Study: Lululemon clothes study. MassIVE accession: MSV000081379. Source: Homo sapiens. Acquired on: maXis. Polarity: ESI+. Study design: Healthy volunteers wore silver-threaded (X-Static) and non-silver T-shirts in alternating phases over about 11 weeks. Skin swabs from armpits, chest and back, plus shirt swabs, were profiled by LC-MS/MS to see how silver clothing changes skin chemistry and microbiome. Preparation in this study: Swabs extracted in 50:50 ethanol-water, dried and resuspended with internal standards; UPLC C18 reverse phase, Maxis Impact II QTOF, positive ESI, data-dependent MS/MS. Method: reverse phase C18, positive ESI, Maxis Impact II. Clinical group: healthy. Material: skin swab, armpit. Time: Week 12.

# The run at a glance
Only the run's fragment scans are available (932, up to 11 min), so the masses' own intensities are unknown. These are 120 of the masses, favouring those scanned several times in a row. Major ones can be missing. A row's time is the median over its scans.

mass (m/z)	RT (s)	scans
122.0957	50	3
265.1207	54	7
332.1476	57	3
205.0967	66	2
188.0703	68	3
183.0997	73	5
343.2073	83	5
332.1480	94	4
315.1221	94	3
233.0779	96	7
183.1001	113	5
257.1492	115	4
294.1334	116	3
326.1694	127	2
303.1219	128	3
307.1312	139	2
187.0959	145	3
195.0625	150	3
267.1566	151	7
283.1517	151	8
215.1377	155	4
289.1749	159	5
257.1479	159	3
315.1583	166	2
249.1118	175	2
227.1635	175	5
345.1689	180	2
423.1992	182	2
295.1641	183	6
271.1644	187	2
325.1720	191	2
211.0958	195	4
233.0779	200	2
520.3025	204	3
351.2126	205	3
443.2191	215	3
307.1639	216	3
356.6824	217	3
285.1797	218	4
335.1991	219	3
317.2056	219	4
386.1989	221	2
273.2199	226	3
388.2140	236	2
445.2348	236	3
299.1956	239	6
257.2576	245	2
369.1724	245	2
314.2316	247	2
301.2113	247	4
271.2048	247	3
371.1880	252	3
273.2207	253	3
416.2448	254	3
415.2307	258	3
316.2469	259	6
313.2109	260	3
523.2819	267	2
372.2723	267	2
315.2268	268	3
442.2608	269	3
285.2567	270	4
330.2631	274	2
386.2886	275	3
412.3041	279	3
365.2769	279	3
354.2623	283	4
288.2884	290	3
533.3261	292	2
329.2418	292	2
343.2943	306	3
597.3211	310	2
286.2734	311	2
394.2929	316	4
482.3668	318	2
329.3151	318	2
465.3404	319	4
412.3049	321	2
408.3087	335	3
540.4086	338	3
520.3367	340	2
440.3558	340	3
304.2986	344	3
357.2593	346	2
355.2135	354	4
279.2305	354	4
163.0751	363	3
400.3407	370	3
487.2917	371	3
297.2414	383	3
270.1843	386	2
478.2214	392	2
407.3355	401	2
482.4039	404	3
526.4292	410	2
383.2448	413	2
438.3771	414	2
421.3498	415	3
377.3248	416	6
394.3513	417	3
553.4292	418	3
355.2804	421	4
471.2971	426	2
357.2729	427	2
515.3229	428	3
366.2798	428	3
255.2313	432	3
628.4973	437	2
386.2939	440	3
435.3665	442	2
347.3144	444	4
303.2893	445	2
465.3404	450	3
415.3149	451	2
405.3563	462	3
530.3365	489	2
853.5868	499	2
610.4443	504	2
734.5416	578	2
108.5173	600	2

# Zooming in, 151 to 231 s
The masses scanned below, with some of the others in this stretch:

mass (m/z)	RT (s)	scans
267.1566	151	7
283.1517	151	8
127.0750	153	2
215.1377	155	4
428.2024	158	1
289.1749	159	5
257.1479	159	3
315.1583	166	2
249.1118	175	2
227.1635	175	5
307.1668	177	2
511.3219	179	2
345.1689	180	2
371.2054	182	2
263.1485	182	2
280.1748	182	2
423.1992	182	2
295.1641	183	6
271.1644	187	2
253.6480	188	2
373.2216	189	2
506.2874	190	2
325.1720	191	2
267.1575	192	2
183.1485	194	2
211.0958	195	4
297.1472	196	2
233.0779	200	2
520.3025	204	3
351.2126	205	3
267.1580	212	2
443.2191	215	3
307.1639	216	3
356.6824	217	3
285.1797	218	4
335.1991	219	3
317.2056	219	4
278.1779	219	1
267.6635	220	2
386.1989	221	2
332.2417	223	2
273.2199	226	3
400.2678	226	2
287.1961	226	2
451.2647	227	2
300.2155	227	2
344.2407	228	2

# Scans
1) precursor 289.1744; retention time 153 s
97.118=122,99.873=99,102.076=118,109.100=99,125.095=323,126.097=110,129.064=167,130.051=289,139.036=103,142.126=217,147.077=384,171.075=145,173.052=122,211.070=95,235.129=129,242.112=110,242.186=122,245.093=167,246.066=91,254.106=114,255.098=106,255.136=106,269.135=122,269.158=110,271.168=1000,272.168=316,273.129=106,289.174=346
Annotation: Ion formula probably C13H25N2O5+. This scan alone may not settle the call. Confidence 0.82.
Fragment ions:
- m/z 109.100 C8H13+ (loss of C5H12N2O5)
- m/z 125.095 C8H13O+ (loss of C5H12N2O4)
- m/z 130.051 C5H8NO3+ (loss of C8H17NO2)
- m/z 139.036 C2H7N2O5+ (loss of C11H18)
- m/z 147.077 C5H11N2O3+ (loss of C8H14O2)
- m/z 171.075 C7H11N2O3+ (loss of C6H14O2)
- m/z 235.129 C9H19N2O5+ (loss of C4H6)
- m/z 255.136 C12H19N2O4+
- m/z 271.168 C13H23N2O4+ (loss of H2O)
- m/z 289.174 C13H25N2O5+ (precursor)
Possible structures for C13H24N2O5 [M+H]+ (probability):
- CCCCC(C)(O)CC(=O)NC(CCC(N)=O)C(=O)O, p=0.06
- 5-amino-2-(3-hydroxyoctanoylamino)-5-oxopentanoic acid, CCCCCC(O)CC(=O)NC(CCC(N)=O)C(=O)O (in silico), p=0.04
- other, p=0.90

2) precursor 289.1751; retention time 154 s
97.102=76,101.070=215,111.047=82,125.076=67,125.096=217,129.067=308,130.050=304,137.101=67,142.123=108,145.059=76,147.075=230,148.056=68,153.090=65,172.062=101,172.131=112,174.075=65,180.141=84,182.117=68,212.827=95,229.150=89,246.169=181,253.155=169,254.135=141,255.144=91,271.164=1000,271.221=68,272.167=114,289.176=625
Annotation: Likely formula C13H24N2O5 ([M+H]+, ion C13H25N2O5+). Confidence 0.93. Likely class: Carboxylic acids and derivatives.
Fragment ions:
- m/z 97.102 C7H13+ (loss of C6H12N2O5)
- m/z 101.070 C4H9N2O+ (loss of C9H16O4)
- m/z 125.096 C8H13O+ (loss of C5H12N2O4)
- m/z 129.067 C5H9N2O2+ (loss of C8H16O3)
- m/z 130.050 C5H8NO3+ (loss of C8H17NO2)
- m/z 142.123 C8H16NO+ (loss of C5H9NO4)
- m/z 145.059 C5H9N2O3+ (loss of C8H16O2)
- m/z 147.075 C5H11N2O3+ (loss of C8H14O2)
- m/z 153.090 C9H13O2+ (loss of C4H12N2O3)
- m/z 172.062 C7H10NO4+ (loss of C6H15NO)
- m/z 174.075 C7H12NO4+ (loss of C6H13NO)
- m/z 182.117 C10H16NO2+ (loss of C3H9NO3)
- m/z 246.169 C12H24NO4+ (loss of HNCO)
- m/z 253.155 C13H21N2O3+ (loss of 2 H2O)
- m/z 271.164 C13H23N2O4+ (loss of H2O)
- m/z 289.176 C13H25N2O5+ (precursor)
Possible structures for C13H24N2O5 [M+H]+ (probability):
- 5-amino-2-(3-hydroxyoctanoylamino)-5-oxopentanoic acid, CCCCCC(O)CC(=O)NC(CCC(N)=O)C(=O)O (in silico), p=0.17
- CCCCC(C)(O)CC(=O)NC(CCC(N)=O)C(=O)O, p=0.06
- other, p=0.77

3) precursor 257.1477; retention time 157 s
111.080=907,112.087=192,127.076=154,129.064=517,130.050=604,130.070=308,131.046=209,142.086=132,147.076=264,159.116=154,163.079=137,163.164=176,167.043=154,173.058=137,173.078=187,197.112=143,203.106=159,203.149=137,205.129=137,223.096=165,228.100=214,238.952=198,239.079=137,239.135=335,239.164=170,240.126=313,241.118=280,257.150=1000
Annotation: Ion formula probably C12H21N2O4+.

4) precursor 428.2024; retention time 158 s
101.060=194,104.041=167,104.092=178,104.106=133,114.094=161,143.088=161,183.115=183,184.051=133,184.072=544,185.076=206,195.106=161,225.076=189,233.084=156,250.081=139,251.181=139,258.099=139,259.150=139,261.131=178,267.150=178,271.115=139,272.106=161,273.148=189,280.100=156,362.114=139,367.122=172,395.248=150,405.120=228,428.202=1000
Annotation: Ion formula probably C17H35NO9P+. This scan alone may not settle the call.

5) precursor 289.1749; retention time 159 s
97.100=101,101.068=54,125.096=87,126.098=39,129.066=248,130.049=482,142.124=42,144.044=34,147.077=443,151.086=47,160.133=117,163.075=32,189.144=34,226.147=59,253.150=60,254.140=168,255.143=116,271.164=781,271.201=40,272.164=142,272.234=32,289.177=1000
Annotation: Likely formula C13H24N2O5 ([M+H]+, ion C13H25N2O5+). Confidence 0.96. Likely class: Carboxylic acids and derivatives.
Fragment ions:
- m/z 97.100 C7H13+ (loss of C6H12N2O5)
- m/z 125.096 C8H13O+ (loss of C5H12N2O4)
- m/z 129.066 C5H9N2O2+ (loss of C8H16O3)
- m/z 130.049 C5H8NO3+ (loss of C8H17NO2)
- m/z 142.124 C8H16NO+ (loss of C5H9NO4)
- m/z 144.044 C9H6NO+
- m/z 147.077 C5H11N2O3+ (loss of C8H14O2)
- m/z 151.086 C8H11N2O+
- m/z 160.133 C8H18NO2+ (loss of C5H7NO3)
- m/z 163.075 C10H11O2+
- m/z 254.140 C13H20NO4+ (loss of H2O + NH3)
- m/z 271.164 C13H23N2O4+ (loss of H2O)
- m/z 289.177 C13H25N2O5+ (precursor)
Possible structures for C13H24N2O5 [M+H]+ (probability):
- 5-amino-2-(3-hydroxyoctanoylamino)-5-oxopentanoic acid, CCCCCC(O)CC(=O)NC(CCC(N)=O)C(=O)O (in silico), p=0.17
- CCCCC(C)(O)CC(=O)NC(CCC(N)=O)C(=O)O, p=0.06
- other, p=0.77

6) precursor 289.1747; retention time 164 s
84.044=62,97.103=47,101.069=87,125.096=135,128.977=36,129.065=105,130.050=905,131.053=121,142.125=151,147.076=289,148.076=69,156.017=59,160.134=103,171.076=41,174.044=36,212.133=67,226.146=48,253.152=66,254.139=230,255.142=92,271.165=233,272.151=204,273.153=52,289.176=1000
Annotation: Likely formula C13H24N2O5 ([M+H]+, ion C13H25N2O5+). Confidence 0.94.
Fragment ions:
- m/z 84.044 C4H6NO+
- m/z 97.103 C7H13+ (loss of C6H12N2O5)
- m/z 101.069 C4H9N2O+ (loss of C9H16O4)
- m/z 125.096 C8H13O+ (loss of C5H12N2O4)
- m/z 129.065 C5H9N2O2+ (loss of C8H16O3)
- m/z 130.050 C5H8NO3+ (loss of C8H17NO2)
- m/z 147.076 C5H11N2O3+ (loss of C8H14O2)
- m/z 148.076 C9H10NO+
- m/z 160.134 C8H18NO2+ (loss of C5H7NO3)
- m/z 171.076 C7H11N2O3+ (loss of C6H14O2)
- m/z 226.146 C12H20NO3+ (loss of CH5NO2)
- m/z 253.152 C13H21N2O3+ (loss of 2 H2O)
- m/z 254.139 C13H20NO4+ (loss of H2O + NH3)
- m/z 271.165 C13H23N2O4+ (loss of H2O)
- m/z 272.151 C13H22NO5+ (loss of NH3)
- m/z 289.176 C13H25N2O5+ (precursor)
Possible structures for C13H24N2O5 [M+H]+ (probability):
- 5-amino-2-(3-hydroxyoctanoylamino)-5-oxopentanoic acid, CCCCCC(O)CC(=O)NC(CCC(N)=O)C(=O)O (in silico), p=0.20
- other, p=0.80

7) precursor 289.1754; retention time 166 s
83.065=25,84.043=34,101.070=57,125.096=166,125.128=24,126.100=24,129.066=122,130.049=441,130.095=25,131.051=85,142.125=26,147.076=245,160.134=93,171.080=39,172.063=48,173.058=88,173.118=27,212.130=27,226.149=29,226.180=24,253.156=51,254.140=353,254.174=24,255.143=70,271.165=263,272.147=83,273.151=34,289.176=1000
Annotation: Likely formula C13H24N2O5 ([M+H]+, ion C13H25N2O5+). Confidence 0.97. Likely class: Carboxylic acids and derivatives.
Fragment ions:
- m/z 84.043 C4H6NO+
- m/z 101.070 C4H9N2O+ (loss of C9H16O4)
- m/z 125.096 C8H13O+ (loss of C5H12N2O4)
- m/z 129.066 C5H9N2O2+ (loss of C8H16O3)
- m/z 130.049 C5H8NO3+ (loss of C8H17NO2)
- m/z 147.076 C5H11N2O3+ (loss of C8H14O2)
- m/z 160.134 C8H18NO2+ (loss of C5H7NO3)
- m/z 171.080 C12H11O+
- m/z 173.118 C9H17O3+ (loss of C4H8N2O2)
- m/z 212.130 C11H18NO3+ (loss of C2H7NO2)
- m/z 253.156 C13H21N2O3+ (loss of 2 H2O)
- m/z 254.140 C13H20NO4+ (loss of H2O + NH3)
- m/z 271.165 C13H23N2O4+ (loss of H2O)
- m/z 272.147 C13H22NO5+ (loss of NH3)
- m/z 289.176 C13H25N2O5+ (precursor)
Possible structures for C13H24N2O5 [M+H]+ (probability):
- 5-amino-2-(3-hydroxyoctanoylamino)-5-oxopentanoic acid, CCCCCC(O)CC(=O)NC(CCC(N)=O)C(=O)O (in silico), p=0.18
- CCCCC(C)(O)CC(=O)NC(CCC(N)=O)C(=O)O, p=0.06
- other, p=0.76

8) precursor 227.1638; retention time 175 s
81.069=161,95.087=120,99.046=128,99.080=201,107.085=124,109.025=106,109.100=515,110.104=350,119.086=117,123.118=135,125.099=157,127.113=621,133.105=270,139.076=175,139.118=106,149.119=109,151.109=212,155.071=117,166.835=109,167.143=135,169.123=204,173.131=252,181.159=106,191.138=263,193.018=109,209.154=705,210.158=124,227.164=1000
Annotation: The ion is C13H23O3+. Confidence 0.99.
Fragment ions:
- m/z 81.069 C6H9+ (loss of C7H14O3)
- m/z 95.087 C7H11+ (loss of C6H12O3)
- m/z 99.046 C5H7O2+ (loss of C8H16O)
- m/z 99.080 C6H11O+ (loss of C7H12O2)
- m/z 107.085 C8H11+ (loss of C5H12O3)
- m/z 109.100 C8H13+ (loss of C5H10O3)
- m/z 119.086 C9H11+
- m/z 123.118 C9H15+ (loss of C4H8O3)
- m/z 127.113 C8H15O+ (loss of C5H8O2)
- m/z 139.076 C8H11O2+ (loss of C5H12O)
- m/z 155.071 C8H11O3+ (loss of C5H12)
- m/z 167.143 C11H19O+ (loss of C2H4O2)
- m/z 169.123 C10H17O2+ (loss of C3H6O)
- m/z 173.131 C13H17+ (loss of 3 H2O)
- m/z 181.159 C12H21O+ (loss of CH2O2)
- m/z 209.154 C13H21O2+ (loss of H2O)
- m/z 227.164 C13H23O3+ (precursor)

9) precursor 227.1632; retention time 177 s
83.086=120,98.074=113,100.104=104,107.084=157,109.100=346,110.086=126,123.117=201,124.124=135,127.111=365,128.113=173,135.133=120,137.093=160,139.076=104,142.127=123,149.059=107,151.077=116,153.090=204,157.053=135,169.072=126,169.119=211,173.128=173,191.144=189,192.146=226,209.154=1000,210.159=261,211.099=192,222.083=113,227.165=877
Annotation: The ion is C13H23O3+. Confidence 0.97.
Fragment ions:
- m/z 83.086 C6H11+ (loss of C7H12O3)
- m/z 107.084 C8H11+ (loss of C5H12O3)
- m/z 109.100 C8H13+ (loss of C5H10O3)
- m/z 123.117 C9H15+ (loss of C4H8O3)
- m/z 127.111 C8H15O+ (loss of C5H8O2)
- m/z 139.076 C8H11O2+ (loss of C5H12O)
- m/z 153.090 C9H13O2+ (loss of C4H10O)
- m/z 191.144 C13H19O+ (loss of 2 H2O)
- m/z 209.154 C13H21O2+ (loss of H2O)
- m/z 227.165 C13H23O3+ (precursor)

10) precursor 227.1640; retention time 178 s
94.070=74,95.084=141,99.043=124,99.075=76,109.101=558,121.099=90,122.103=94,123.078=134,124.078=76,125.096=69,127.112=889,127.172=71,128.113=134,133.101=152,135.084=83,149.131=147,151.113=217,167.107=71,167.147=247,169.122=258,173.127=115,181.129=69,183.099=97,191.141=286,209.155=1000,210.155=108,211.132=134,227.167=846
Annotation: The ion is C13H23O3+. Confidence 1.00.
Fragment ions:
- m/z 95.084 C7H11+ (loss of C6H12O3)
- m/z 99.043 C5H7O2+ (loss of C8H16O)
- m/z 109.101 C8H13+ (loss of C5H10O3)
- m/z 125.096 C8H13O+ (loss of C5H10O2)
- m/z 127.112 C8H15O+ (loss of C5H8O2)
- m/z 133.101 C10H13+
- m/z 149.131 C11H17+ (loss of C2H6O3)
- m/z 151.113 C10H15O+ (loss of C3H8O2)
- m/z 167.107 C10H15O2+ (loss of C3H8O)
- m/z 169.122 C10H17O2+ (loss of C3H6O)
- m/z 209.155 C13H21O2+ (loss of H2O)
- m/z 211.132 C12H19O3+ (loss of CH4)
- m/z 227.167 C13H23O3+ (precursor)

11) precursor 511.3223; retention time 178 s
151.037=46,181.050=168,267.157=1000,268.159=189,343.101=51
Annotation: The ion is C26H48NaO8+. Confidence 0.98.
Fragment ions:
- m/z 181.050 C9H9O4+

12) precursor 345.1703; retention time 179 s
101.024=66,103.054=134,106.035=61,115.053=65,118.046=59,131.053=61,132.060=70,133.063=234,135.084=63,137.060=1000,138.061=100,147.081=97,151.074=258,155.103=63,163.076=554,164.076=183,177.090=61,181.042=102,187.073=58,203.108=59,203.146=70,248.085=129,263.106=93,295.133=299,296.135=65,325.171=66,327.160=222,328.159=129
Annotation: The ion is C20H25O5+. Confidence 1.00.
Fragment ions:
- m/z 101.024 C4H5O3+
- m/z 103.054 C8H7+
- m/z 115.053 C9H7+
- m/z 133.063 C9H9O+
- m/z 137.060 C8H9O2+
- m/z 147.081 C10H11O+ (loss of C10H14O4)
- m/z 151.074 C9H11O2+ (loss of C11H14O3)
- m/z 163.076 C10H11O2+ (loss of C10H14O3)
- m/z 177.090 C11H13O2+ (loss of C9H12O3)
- m/z 187.073 C12H11O2+ (loss of C8H14O3)
- m/z 203.108 C13H15O2+ (loss of C7H10O3)
- m/z 263.106 C18H15O2+
- m/z 295.133 C19H19O3+
- m/z 327.160 C20H23O4+ (loss of H2O)

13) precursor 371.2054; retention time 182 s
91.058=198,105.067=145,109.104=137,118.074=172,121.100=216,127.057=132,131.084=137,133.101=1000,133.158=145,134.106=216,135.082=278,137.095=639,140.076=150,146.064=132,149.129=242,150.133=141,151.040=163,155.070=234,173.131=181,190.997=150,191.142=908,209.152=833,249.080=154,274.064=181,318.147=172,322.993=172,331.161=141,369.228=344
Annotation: The ion is C19H31O7+. Confidence 0.97.
Fragment ions:
- m/z 121.100 C9H13+
- m/z 131.084 C10H11+
- m/z 133.101 C10H13+
- m/z 135.082 C9H11O+
- m/z 137.095 C9H13O+
- m/z 151.040 C8H7O3+
- m/z 155.070 C8H11O3+
- m/z 173.131 C13H17+ (loss of C6H14O7)
- m/z 191.142 C13H19O+ (loss of C6H12O6)
- m/z 209.152 C13H21O2+ (loss of C6H10O5)

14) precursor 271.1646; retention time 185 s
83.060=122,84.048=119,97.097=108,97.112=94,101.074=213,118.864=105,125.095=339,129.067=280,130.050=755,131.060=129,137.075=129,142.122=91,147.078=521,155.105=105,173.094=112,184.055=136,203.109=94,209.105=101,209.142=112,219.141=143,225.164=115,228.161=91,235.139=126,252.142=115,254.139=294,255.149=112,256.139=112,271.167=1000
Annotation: The ion is C13H23N2O4+. Confidence 0.98. Likely class: Carboxylic acids and derivatives.
Fragment ions:
- m/z 83.060 C4H7N2+ (loss of C9H16O4)
- m/z 125.095 C8H13O+ (loss of C5H10N2O3)
- m/z 129.067 C5H9N2O2+ (loss of C8H14O2)
- m/z 130.050 C5H8NO3+ (loss of C8H15NO)
- m/z 131.060 C8H7N2+
- m/z 142.122 C8H16NO+ (loss of C5H7NO3)
- m/z 147.078 C5H11N2O3+ (loss of C8H12O)
- m/z 155.105 C9H15O2+ (loss of C4H8N2O2)
- m/z 228.161 C12H22NO3+ (loss of HNCO)
- m/z 254.139 C13H20NO4+ (loss of NH3)
- m/z 271.167 C13H23N2O4+ (precursor)

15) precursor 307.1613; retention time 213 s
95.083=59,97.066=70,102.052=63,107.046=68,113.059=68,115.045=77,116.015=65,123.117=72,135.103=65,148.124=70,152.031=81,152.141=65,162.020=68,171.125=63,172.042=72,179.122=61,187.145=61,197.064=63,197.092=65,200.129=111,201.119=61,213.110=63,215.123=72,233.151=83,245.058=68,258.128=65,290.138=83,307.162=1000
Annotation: The ion is C14H24N2NaO4+. This ion alone may not settle the call. Confidence 0.90.
Fragment ions:
- m/z 97.066 C6H9O+
- m/z 123.117 C9H15+ (loss of C5H9N2NaO4)
- m/z 135.103 C6H15O3+ (loss of C8H9N2NaO)
- m/z 152.031 C5H7NNaO3+ (loss of C9H17NO)
- m/z 152.141 C8H19NNa+ (loss of C6H5NO4)
- m/z 200.129 C10H18NO3+ (loss of C4H6NNaO)
- m/z 201.119 C7H18N2NaO3+ (loss of C7H6O)
- m/z 290.138 C14H21NNaO4+ (loss of NH3)
- m/z 307.162 C14H24N2NaO4+ (precursor)

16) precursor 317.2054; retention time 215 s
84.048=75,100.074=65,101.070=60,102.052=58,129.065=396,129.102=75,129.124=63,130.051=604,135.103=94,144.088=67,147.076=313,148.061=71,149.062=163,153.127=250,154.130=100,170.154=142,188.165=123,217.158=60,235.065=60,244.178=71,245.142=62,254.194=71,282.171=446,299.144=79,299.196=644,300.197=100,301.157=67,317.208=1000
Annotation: Likely formula C15H28N2O5 ([M+H]+, ion C15H29N2O5+). Confidence 0.93.
Fragment ions:
- m/z 101.070 C4H9N2O+
- m/z 129.065 C5H9N2O2+ (loss of C10H20O3)
- m/z 129.102 C6H13N2O+ (loss of C9H16O4)
- m/z 130.051 C5H8NO3+ (loss of C10H21NO2)
- m/z 135.103 C6H15O3+ (loss of C9H14N2O2)
- m/z 147.076 C5H11N2O3+ (loss of C10H18O2)
- m/z 148.061 C5H10NO4+ (loss of C10H19NO)
- m/z 153.127 C10H17O+ (loss of C5H12N2O4)
- m/z 170.154 C10H20NO+ (loss of C5H9NO4)
- m/z 188.165 C10H22NO2+ (loss of C5H7NO3)
- m/z 282.171 C15H24NO4+ (loss of H2O + NH3)
- m/z 299.196 C15H27N2O4+ (loss of H2O)
- m/z 317.208 C15H29N2O5+ (precursor)
Possible structures for C15H28N2O5 [M+H]+ (probability):
- 3-hydroxydecanoyl glutamine, CCCCCCCC(O)CC(=O)NC(CCC(N)=O)C(=O)O (in silico), p=0.09
- NC(=O)CCC(NC(=O)CCCCCCCCCO)C(=O)O (in silico), p=0.04
- other, p=0.87

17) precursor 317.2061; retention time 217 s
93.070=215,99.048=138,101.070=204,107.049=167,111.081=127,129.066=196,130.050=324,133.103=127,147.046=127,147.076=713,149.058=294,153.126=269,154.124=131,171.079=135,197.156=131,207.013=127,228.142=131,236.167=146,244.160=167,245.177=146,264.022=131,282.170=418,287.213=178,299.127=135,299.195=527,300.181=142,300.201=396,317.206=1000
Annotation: Ion formula probably C15H29N2O5+. Confidence 0.81.
Fragment ions:
- m/z 93.070 C7H9+
- m/z 101.070 C4H9N2O+
- m/z 107.049 C7H7O+
- m/z 111.081 C7H11O+
- m/z 129.066 C5H9N2O2+ (loss of C10H20O3)
- m/z 130.050 C5H8NO3+ (loss of C10H21NO2)
- m/z 133.103 C10H13+
- m/z 147.046 C9H7O2+
- m/z 147.076 C5H11N2O3+ (loss of C10H18O2)
- m/z 149.058 C9H9O2+
- m/z 153.126 C10H17O+ (loss of C5H12N2O4)
- m/z 154.124 C9H16NO+ (loss of C6H13NO4)
- m/z 171.079 C12H11O+
- m/z 197.156 C12H21O2+ (loss of C3H8N2O3)
- m/z 236.167 C14H22NO2+
- m/z 245.177 C13H25O4+ (loss of C2H4N2O)
- m/z 282.170 C15H24NO4+ (loss of H2O + NH3)
- m/z 299.195 C15H27N2O4+ (loss of H2O)
- m/z 300.181 C15H26NO5+ (loss of NH3)
- m/z 317.206 C15H29N2O5+ (precursor)

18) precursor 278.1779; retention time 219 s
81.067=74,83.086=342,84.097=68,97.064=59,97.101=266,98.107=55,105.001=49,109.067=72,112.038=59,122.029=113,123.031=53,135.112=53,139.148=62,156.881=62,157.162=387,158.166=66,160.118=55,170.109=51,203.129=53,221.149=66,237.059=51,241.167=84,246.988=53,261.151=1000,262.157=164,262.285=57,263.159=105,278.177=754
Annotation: The ion is C13H28NO3S+. Confidence 0.94.
Fragment ions:
- m/z 83.086 C6H11+ (loss of C7H17NO3S)
- m/z 97.064 C6H9O+
- m/z 97.101 C7H13+ (loss of C6H15NO3S)
- m/z 105.001 C3H5O2S+ (loss of C10H23NO)
- m/z 109.067 C7H9O+
- m/z 112.038 C5H6NO2+
- m/z 139.148 C10H19+ (loss of C3H9NO3S)
- m/z 261.151 C13H25O3S+ (loss of NH3)
- m/z 278.177 C13H28NO3S+ (precursor)

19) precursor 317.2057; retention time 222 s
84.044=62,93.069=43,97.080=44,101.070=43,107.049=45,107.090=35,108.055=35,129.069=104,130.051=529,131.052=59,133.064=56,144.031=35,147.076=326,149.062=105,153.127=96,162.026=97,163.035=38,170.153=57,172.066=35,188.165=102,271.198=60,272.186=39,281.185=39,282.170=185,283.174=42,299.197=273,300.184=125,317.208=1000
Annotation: Likely formula C15H28N2O5 ([M+H]+, ion C15H29N2O5+). Confidence 0.94.
Fragment ions:
- m/z 84.044 C4H6NO+
- m/z 93.069 C7H9+
- m/z 101.070 C4H9N2O+
- m/z 107.049 C7H7O+
- m/z 129.069 C10H9+
- m/z 130.051 C5H8NO3+ (loss of C10H21NO2)
- m/z 133.064 C9H9O+
- m/z 144.031 C5H6NO4+ (loss of C10H23NO)
- m/z 147.076 C5H11N2O3+ (loss of C10H18O2)
- m/z 153.127 C10H17O+ (loss of C5H12N2O4)
- m/z 163.035 C4H7N2O5+ (loss of C11H22)
- m/z 170.153 C10H20NO+ (loss of C5H9NO4)
- m/z 188.165 C10H22NO2+ (loss of C5H7NO3)
- m/z 272.186 C14H26NO4+ (loss of CH3NO)
- m/z 281.185 C15H25N2O3+ (loss of 2 H2O)
- m/z 282.170 C15H24NO4+ (loss of H2O + NH3)
- m/z 299.197 C15H27N2O4+ (loss of H2O)
- m/z 300.184 C15H26NO5+ (loss of NH3)
- m/z 317.208 C15H29N2O5+ (precursor)
Possible structures for C15H28N2O5 [M+H]+ (probability):
- 3-hydroxydecanoyl glutamine, CCCCCCCC(O)CC(=O)NC(CCC(N)=O)C(=O)O (in silico), p=0.09
- NC(=O)CCC(NC(=O)CCCCCCCCCO)C(=O)O (in silico), p=0.04
- other, p=0.87

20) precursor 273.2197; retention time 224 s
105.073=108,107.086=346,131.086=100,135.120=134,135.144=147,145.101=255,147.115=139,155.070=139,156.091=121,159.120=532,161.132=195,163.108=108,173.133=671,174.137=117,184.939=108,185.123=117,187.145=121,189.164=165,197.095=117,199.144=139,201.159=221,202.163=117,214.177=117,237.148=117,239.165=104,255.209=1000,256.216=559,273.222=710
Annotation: The ion is C19H29O+. Confidence 0.99.
Fragment ions:
- m/z 107.086 C8H11+ (loss of C11H18O)
- m/z 131.086 C10H11+ (loss of C9H18O)
- m/z 145.101 C11H13+ (loss of C8H16O)
- m/z 161.132 C12H17+ (loss of C7H12O)
- m/z 173.133 C13H17+ (loss of C6H12O)
- m/z 189.164 C14H21+ (loss of C5H8O)
- m/z 255.209 C19H27+ (loss of H2O)
- m/z 273.222 C19H29O+ (precursor)
Possible structures for C19H28O [M+H]+ (probability):
- 2-Androstenone, CC12CCC3C(CCC4CC=CCC43C)C1CCC2=O, p=0.06
- CC12CCC3C(CCC4=CCCCC43C)C1CCC2=O, p=0.03
- 5a-Androst-3-en-17-one, CC12CCC3C(CCC4C=CCCC43C)C1CCC2=O, p=0.03
- other, p=0.88

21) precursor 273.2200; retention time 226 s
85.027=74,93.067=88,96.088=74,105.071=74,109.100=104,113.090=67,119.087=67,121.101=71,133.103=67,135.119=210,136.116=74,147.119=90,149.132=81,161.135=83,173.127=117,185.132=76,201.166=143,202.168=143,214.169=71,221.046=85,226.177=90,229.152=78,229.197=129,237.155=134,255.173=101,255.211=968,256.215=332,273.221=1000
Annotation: The ion is C19H29O+. Confidence 0.98.
Fragment ions:
- m/z 105.071 C8H9+ (loss of C11H20O)
- m/z 109.100 C8H13+ (loss of C11H16O)
- m/z 119.087 C9H11+ (loss of C10H18O)
- m/z 121.101 C9H13+ (loss of C10H16O)
- m/z 133.103 C10H13+ (loss of C9H16O)
- m/z 149.132 C11H17+ (loss of C8H12O)
- m/z 185.132 C14H17+ (loss of C5H12O)
- m/z 201.166 C15H21+ (loss of C4H8O)
- m/z 229.197 C17H25+ (loss of C2H4O)
- m/z 255.211 C19H27+ (loss of H2O)
- m/z 273.221 C19H29O+ (precursor)

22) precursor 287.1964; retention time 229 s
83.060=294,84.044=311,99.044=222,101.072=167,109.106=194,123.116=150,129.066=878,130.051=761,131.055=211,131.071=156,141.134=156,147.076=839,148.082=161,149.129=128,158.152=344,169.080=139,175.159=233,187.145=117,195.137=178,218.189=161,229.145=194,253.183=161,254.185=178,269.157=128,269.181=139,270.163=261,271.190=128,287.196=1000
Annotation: Likely formula C14H26N2O4 ([M+H]+, ion C14H27N2O4+). Confidence 0.94.
Fragment ions:
- m/z 83.060 C4H7N2+
- m/z 84.044 C4H6NO+
- m/z 99.044 C5H7O2+ (loss of C9H20N2O2)
- m/z 101.072 C4H9N2O+ (loss of C10H18O3)
- m/z 123.116 C9H15+ (loss of C5H12N2O4)
- m/z 129.066 C5H9N2O2+ (loss of C9H18O2)
- m/z 130.051 C5H8NO3+ (loss of C9H19NO)
- m/z 147.076 C5H11N2O3+ (loss of C9H16O)
- m/z 149.129 C6H17N2O2+ (loss of C8H10O2)
- m/z 187.145 C9H19N2O2+ (loss of C5H8O2)
- m/z 195.137 C12H19O2+ (loss of C2H8N2O2)
- m/z 229.145 C12H21O4+ (loss of C2H6N2)
- m/z 287.196 C14H27N2O4+ (precursor)

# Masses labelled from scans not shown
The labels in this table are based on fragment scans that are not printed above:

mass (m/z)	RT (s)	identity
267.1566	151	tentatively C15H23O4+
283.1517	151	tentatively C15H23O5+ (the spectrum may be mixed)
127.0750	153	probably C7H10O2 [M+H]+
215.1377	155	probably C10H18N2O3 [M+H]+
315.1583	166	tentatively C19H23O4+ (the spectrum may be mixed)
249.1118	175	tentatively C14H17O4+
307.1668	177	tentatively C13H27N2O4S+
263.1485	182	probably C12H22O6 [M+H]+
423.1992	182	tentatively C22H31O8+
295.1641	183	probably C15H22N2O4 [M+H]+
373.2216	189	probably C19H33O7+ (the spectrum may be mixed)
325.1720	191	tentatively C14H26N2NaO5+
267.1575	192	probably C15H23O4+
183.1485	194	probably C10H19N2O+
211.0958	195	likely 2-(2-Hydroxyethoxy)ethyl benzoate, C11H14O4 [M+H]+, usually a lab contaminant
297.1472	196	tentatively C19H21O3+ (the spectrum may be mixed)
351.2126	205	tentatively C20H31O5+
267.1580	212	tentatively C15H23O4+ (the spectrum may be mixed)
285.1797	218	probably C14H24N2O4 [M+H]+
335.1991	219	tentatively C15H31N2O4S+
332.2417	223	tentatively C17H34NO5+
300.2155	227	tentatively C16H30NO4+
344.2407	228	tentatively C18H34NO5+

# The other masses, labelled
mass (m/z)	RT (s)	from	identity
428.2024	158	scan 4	tentatively C17H35NO9P+
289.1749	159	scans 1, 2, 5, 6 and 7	probably C13H24N2O5 [M+H]+
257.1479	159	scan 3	tentatively C12H21N2O4+
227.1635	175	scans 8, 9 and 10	C13H23O3+
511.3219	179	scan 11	C26H48NaO8+
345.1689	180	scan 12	C20H25O5+
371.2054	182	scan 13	C19H31O7+
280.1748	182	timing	probably [M+NH4]+ of the molecule that gives 263.1485 (C12H22O6)
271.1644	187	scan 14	C13H23N2O4+
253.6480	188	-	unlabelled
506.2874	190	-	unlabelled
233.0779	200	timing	probably [M+Na]+ of the molecule that gives 211.0958 (likely 2-(2-Hydroxyethoxy)ethyl benzoate), usually a lab contaminant
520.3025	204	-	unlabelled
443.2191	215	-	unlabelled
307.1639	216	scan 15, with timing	probably [M+Na]+ of the molecule that gives 285.1797 (C14H24N2O4)
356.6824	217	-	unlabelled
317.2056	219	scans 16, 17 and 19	probably C15H28N2O5 [M+H]+
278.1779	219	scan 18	C13H28NO3S+
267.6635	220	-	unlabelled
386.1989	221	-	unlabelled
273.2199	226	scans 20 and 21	C19H29O+
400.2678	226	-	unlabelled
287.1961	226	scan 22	probably C14H26N2O4 [M+H]+
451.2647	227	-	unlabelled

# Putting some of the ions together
- At 182 s, 2 masses probably come from one molecule, C12H22O6: 263.1485 [M+H]+ and 280.1748 [M+NH4]+.
- At 195 s, 2 masses probably come from one molecule, likely 2-(2-Hydroxyethoxy)ethyl benzoate (C11H14O4), usually a lab contaminant: 211.0958 [M+H]+ and 233.0779 [M+Na]+.
- At 218 s, 2 masses probably come from one molecule, C14H24N2O4: 285.1797 [M+H]+ and 307.1639 [M+Na]+.